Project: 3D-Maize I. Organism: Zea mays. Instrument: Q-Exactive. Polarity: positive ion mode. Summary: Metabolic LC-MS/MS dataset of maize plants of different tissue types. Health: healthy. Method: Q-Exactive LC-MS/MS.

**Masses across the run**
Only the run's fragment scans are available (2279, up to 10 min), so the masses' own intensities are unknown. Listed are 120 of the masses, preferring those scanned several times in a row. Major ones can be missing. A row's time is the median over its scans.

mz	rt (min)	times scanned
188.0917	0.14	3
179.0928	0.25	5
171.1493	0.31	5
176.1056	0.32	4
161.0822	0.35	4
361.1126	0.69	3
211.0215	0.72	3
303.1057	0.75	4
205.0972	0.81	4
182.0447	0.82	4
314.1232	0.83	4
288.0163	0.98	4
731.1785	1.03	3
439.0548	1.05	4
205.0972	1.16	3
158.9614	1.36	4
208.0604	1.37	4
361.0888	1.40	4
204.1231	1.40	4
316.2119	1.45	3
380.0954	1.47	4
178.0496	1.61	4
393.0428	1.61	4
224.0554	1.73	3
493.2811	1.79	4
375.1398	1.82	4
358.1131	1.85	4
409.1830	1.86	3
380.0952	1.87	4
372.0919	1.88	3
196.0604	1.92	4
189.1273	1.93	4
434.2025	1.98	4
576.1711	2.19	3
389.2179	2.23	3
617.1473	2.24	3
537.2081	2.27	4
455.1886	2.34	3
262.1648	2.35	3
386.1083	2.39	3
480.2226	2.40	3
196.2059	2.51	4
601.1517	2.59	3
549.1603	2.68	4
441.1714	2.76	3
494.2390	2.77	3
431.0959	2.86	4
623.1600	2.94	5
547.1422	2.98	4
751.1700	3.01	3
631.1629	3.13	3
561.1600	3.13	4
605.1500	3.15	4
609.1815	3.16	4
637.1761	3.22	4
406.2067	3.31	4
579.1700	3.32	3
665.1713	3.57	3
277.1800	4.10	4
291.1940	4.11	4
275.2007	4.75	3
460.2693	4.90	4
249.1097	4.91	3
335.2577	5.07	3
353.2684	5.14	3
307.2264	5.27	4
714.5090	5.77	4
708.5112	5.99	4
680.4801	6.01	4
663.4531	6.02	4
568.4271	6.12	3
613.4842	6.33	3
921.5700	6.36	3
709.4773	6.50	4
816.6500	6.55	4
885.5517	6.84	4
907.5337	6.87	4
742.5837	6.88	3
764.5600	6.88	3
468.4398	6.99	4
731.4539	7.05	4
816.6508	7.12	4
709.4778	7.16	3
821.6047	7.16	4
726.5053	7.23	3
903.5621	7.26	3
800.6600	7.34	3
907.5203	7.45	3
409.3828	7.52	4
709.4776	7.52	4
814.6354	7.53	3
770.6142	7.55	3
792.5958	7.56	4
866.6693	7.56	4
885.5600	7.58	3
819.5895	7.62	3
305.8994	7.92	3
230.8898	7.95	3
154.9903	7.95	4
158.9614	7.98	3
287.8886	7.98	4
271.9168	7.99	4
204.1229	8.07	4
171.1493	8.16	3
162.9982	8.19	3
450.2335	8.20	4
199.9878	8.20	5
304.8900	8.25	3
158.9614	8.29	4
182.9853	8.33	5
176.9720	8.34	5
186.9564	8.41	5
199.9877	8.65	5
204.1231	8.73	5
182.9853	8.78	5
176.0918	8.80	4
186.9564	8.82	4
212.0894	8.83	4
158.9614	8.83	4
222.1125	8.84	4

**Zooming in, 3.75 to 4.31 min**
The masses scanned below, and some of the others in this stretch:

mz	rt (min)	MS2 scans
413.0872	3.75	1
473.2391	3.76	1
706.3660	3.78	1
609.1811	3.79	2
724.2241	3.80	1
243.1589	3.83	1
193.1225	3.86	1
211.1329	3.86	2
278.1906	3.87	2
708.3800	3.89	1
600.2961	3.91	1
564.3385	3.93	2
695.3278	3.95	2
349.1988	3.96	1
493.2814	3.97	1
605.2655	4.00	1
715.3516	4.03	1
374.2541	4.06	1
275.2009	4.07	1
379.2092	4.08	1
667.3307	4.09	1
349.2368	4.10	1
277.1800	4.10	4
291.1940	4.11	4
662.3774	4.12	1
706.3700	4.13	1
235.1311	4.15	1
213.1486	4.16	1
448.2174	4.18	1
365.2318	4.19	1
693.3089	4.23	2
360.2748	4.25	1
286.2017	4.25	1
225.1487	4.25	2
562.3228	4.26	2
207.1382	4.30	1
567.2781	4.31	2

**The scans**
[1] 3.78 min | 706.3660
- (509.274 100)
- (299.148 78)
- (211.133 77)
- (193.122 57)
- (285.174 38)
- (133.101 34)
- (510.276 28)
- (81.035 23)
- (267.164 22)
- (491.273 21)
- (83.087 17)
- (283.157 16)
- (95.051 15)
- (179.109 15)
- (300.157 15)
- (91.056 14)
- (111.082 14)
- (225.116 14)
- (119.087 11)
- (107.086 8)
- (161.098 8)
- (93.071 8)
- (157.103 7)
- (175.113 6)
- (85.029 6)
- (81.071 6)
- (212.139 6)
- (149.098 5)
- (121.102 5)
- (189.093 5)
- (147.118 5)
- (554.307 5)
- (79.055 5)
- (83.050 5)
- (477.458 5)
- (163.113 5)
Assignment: Composition C33H56NO15+; not identified further.
Annotated peaks: 79.055 C6H7+ | 83.050 C5H7O+ | 85.029 C4H5O2+ | 93.071 C7H9+ | 107.086 C8H11+ | 119.087 C9H11+ | 121.102 C9H13+ | 133.101 C10H13+ | 147.118 C11H15+ | 193.122 C12H17O2+ | 211.133 C12H19O3+ | 225.116 C15H15NO+• | 283.157 C18H21NO2+• | 299.148 C15H23O6+ | 300.157 C15H24O6+• | 509.274 C27H41O9+ loss of C6H15NO6

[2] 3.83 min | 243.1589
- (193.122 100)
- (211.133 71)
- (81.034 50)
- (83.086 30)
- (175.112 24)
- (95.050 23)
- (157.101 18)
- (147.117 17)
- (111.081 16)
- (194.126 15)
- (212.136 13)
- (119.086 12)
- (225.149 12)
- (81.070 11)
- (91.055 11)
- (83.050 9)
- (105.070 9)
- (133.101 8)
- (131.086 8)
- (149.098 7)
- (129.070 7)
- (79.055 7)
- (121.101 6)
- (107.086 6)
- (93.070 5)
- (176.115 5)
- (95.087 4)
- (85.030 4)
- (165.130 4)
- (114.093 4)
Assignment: C13H23O4+; most likely C13H22O4 as [M+H]+. No structure assigned.
Annotated peaks: 79.055 C6H7+ loss of C7H16O4 | 81.034 C5H5O+ loss of C8H18O3 | 81.070 C6H9+ loss of C7H14O4 | 83.050 C5H7O+ loss of C8H16O3 | 83.086 C6H11+ loss of C7H12O4 | 91.055 C7H7+ | 93.070 C7H9+ loss of C6H14O4 | 95.050 C6H7O+ loss of C7H16O3 | 95.087 C7H11+ loss of C6H12O4 | 105.070 C8H9+ | 107.086 C8H11+ loss of C5H12O4 | 111.081 C7H11O+ loss of C6H12O3 | 119.086 C9H11+ | 121.101 C9H13+ loss of C4H10O4 | 129.070 C10H9+ | 131.086 C10H11+ | 133.101 C10H13+ | 147.117 C11H15+ | 157.101 C12H13+ | 175.112 C12H15O+ | 193.122 C12H17O2+ | 211.133 C12H19O3+ loss of CH4O | 225.149 C13H21O3+ loss of H2O

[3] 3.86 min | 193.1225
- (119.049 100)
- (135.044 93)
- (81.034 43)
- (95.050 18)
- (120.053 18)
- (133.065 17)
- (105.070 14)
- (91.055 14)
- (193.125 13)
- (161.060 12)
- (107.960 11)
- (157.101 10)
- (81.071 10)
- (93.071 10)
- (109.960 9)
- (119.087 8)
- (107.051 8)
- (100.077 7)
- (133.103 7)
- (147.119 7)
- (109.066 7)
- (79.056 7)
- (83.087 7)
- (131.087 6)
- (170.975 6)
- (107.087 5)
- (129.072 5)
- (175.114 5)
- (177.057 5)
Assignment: Composition C12H17O2+; not identified further. May be an in-source fragment.
Annotated peaks: 81.034 C5H5O+ loss of C7H12O | 81.071 C6H9+ loss of C6H8O2 | 91.055 C7H7+ loss of C5H10O2 | 95.050 C6H7O+ loss of C6H10O | 105.070 C8H9+ loss of C4H8O2 | 107.087 C8H11+ loss of C4H6O2 | 119.049 C8H7O+ loss of C4H10O | 133.065 C9H9O+ loss of C3H8O | 135.044 C8H7O2+ loss of C4H10 | 157.101 C12H13+ loss of 2 H2O | 193.125 C12H17O2+ (precursor)

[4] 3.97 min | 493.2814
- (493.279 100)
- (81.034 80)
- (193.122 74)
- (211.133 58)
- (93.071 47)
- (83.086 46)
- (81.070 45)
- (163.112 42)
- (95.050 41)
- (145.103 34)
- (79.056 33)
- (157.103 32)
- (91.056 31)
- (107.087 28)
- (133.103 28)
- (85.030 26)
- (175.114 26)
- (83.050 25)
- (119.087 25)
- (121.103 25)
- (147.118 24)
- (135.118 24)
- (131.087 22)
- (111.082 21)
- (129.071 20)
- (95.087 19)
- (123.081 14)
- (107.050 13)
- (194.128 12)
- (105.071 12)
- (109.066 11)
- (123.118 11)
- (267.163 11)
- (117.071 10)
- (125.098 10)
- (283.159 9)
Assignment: By mass alone: 163.112 C11H15O+, 129.071 C10H9+, 123.081 C8H11O+, 95.050 C6H7O+, 83.086 C6H11+, 81.070 C6H9+, 81.034 C5H5O+.

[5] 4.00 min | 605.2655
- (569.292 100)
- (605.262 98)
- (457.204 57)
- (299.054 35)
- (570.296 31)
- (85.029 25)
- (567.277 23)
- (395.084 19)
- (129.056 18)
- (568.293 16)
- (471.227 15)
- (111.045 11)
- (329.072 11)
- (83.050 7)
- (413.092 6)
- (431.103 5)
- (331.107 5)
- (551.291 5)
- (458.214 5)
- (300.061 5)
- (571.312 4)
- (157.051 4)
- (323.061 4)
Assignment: Neutral losses: HCl to 569.292. By mass alone: 85.029 C4H5O2+.

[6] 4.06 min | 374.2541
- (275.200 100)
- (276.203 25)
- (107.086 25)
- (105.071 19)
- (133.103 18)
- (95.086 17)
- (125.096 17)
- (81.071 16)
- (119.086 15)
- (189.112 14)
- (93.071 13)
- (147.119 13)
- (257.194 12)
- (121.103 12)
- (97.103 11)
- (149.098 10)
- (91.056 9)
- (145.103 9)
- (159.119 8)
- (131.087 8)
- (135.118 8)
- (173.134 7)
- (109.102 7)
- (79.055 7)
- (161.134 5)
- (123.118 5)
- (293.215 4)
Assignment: Formula candidates: C19H36NO6+, score 0.20. By mass alone: 125.096 C8H13O+, 119.086 C9H11+, 107.086 C8H11+, 95.086 C7H11+.

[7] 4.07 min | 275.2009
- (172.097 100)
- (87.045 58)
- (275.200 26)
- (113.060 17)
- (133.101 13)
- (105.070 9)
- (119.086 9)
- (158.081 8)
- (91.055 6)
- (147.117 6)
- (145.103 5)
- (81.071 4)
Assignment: Composition C18H27O2+; not identified further. Another ion of the same compound would help confirm this.

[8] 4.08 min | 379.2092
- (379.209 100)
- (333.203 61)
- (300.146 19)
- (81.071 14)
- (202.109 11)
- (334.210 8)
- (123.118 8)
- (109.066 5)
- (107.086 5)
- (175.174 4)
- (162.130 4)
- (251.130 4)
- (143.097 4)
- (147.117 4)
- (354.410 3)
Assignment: Ion formula probably C19H32NaO6+.
Annotated peaks: 107.086 C8H11+ | 147.117 C11H15+ | 333.203 C18H30NaO4+ loss of CH2O2 | 379.209 C19H32NaO6+ (precursor)

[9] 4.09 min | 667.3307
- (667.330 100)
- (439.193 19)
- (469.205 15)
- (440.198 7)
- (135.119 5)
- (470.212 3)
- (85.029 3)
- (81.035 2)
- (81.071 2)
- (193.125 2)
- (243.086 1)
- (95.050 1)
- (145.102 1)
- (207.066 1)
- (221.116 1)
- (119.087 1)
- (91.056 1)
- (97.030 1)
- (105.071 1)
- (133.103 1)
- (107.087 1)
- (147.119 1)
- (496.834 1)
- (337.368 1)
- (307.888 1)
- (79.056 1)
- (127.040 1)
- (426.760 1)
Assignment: Composition C32H52NaO13+; not identified further. Another ion of the same compound would help confirm this.

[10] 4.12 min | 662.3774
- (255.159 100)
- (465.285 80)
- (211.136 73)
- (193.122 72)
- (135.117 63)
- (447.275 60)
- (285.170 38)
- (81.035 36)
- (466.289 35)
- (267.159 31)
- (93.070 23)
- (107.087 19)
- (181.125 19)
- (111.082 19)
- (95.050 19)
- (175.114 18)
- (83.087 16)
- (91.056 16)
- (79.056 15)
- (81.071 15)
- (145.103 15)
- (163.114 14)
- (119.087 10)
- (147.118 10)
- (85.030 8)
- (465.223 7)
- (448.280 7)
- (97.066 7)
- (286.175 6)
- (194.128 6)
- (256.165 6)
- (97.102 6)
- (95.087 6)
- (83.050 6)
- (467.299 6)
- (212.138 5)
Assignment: Composition C32H56NO13+; not identified further.
Annotated peaks: 85.030 C4H5O2+ | 93.070 C7H9+ | 97.066 C6H9O+ | 97.102 C7H13+ | 119.087 C9H11+ | 135.117 C10H15+ | 147.118 C11H15+ | 193.122 C12H17O2+ | 211.136 C15H17N+• | 255.159 C14H23O4+ | 267.159 C15H23O4+ | 285.170 C15H25O5+ | 465.285 C26H41O7+ loss of C6H15NO6 | 467.299 C26H43O7+ loss of C6H13NO6

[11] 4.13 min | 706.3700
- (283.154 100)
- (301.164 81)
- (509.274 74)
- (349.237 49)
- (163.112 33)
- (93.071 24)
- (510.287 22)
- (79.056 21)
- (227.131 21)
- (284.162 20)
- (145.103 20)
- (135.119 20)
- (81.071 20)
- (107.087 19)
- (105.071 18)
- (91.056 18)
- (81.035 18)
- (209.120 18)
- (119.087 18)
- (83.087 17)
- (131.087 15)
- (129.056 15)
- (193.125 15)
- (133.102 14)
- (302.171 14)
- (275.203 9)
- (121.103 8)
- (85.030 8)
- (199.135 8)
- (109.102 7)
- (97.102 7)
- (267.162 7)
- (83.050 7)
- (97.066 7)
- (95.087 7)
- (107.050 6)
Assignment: By mass alone: 133.102 C10H13+, 109.102 C8H13+, 97.066 C6H9O+.

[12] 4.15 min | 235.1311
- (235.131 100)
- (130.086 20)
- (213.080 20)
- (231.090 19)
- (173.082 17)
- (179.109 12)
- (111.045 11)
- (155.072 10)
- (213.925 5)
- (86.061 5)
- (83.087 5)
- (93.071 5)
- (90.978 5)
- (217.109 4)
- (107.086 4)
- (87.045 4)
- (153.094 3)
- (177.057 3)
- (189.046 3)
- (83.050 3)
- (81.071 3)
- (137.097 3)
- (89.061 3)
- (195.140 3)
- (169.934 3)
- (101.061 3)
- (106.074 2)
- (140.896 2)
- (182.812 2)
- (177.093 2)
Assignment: Composition C12H20NaO3+; not identified further. Another ion of the same compound would help confirm this.

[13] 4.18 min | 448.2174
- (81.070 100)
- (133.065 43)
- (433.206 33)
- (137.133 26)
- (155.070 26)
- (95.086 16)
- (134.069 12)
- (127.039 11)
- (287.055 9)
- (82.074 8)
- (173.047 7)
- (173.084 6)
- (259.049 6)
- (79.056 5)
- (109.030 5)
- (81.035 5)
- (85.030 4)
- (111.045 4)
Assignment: C20H34NO10+; most likely C20H30O10 as [M+NH4]+. No structure assigned.
Annotated peaks: 81.070 C6H9+ | 95.086 C7H11+ | 127.039 C6H7O3+ | 133.065 C9H9O+ | 137.133 C10H17+ | 155.070 C8H11O3+

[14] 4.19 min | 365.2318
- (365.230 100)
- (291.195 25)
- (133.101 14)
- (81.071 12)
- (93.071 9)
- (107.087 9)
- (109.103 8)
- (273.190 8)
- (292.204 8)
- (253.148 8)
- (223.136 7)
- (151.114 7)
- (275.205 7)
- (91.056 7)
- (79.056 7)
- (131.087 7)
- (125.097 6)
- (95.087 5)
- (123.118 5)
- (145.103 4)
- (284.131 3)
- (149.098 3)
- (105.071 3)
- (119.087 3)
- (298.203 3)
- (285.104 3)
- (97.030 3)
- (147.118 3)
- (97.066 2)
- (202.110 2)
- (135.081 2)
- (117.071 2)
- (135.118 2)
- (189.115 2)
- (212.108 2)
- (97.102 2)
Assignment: By mass alone: 147.118 C11H15+, 135.081 C9H11O+, 133.101 C10H13+, 125.097 C8H13O+.

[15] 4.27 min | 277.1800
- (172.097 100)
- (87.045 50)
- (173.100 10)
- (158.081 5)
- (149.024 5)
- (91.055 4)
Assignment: Ion formula probably C17H25O3+. This scan alone may not settle the call. Much of the strong signal is not assigned to this ion.

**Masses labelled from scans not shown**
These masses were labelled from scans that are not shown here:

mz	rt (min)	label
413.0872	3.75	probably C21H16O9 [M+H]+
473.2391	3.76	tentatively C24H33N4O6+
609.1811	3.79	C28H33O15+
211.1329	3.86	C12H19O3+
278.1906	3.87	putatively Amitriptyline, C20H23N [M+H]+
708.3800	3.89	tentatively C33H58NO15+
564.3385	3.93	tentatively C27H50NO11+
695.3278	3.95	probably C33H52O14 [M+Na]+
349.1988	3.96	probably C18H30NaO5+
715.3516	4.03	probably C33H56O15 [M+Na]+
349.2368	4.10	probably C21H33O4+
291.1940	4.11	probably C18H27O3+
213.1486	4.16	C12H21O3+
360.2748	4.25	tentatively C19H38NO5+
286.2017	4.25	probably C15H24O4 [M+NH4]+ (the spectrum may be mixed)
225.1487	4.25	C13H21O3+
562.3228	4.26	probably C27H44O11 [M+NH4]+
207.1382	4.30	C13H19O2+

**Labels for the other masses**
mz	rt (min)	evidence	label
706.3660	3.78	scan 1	C33H56NO15+
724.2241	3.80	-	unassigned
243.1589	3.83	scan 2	probably C13H22O4 [M+H]+
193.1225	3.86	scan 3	C12H17O2+
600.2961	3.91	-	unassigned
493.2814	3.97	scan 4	unassigned
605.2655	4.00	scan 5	unassigned
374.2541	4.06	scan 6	unassigned
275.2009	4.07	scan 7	probably C18H27O2+
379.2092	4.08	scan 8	tentatively C19H32NaO6+
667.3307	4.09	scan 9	probably C32H52NaO13+
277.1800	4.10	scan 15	tentatively C17H25O3+ (the spectrum may be mixed)
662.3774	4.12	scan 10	C32H56NO13+
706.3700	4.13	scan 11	unassigned
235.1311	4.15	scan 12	probably C12H20NaO3+
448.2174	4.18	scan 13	probably C20H30O10 [M+NH4]+
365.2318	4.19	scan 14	unassigned
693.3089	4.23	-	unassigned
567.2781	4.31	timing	probably [M+Na]+ of the molecule that gives 562.3228 (C27H44O11)

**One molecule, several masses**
- At 4.26 min, 2 masses probably come from one molecule, C27H44O11: 562.3228 [M+NH4]+ and 567.2781 [M+Na]+.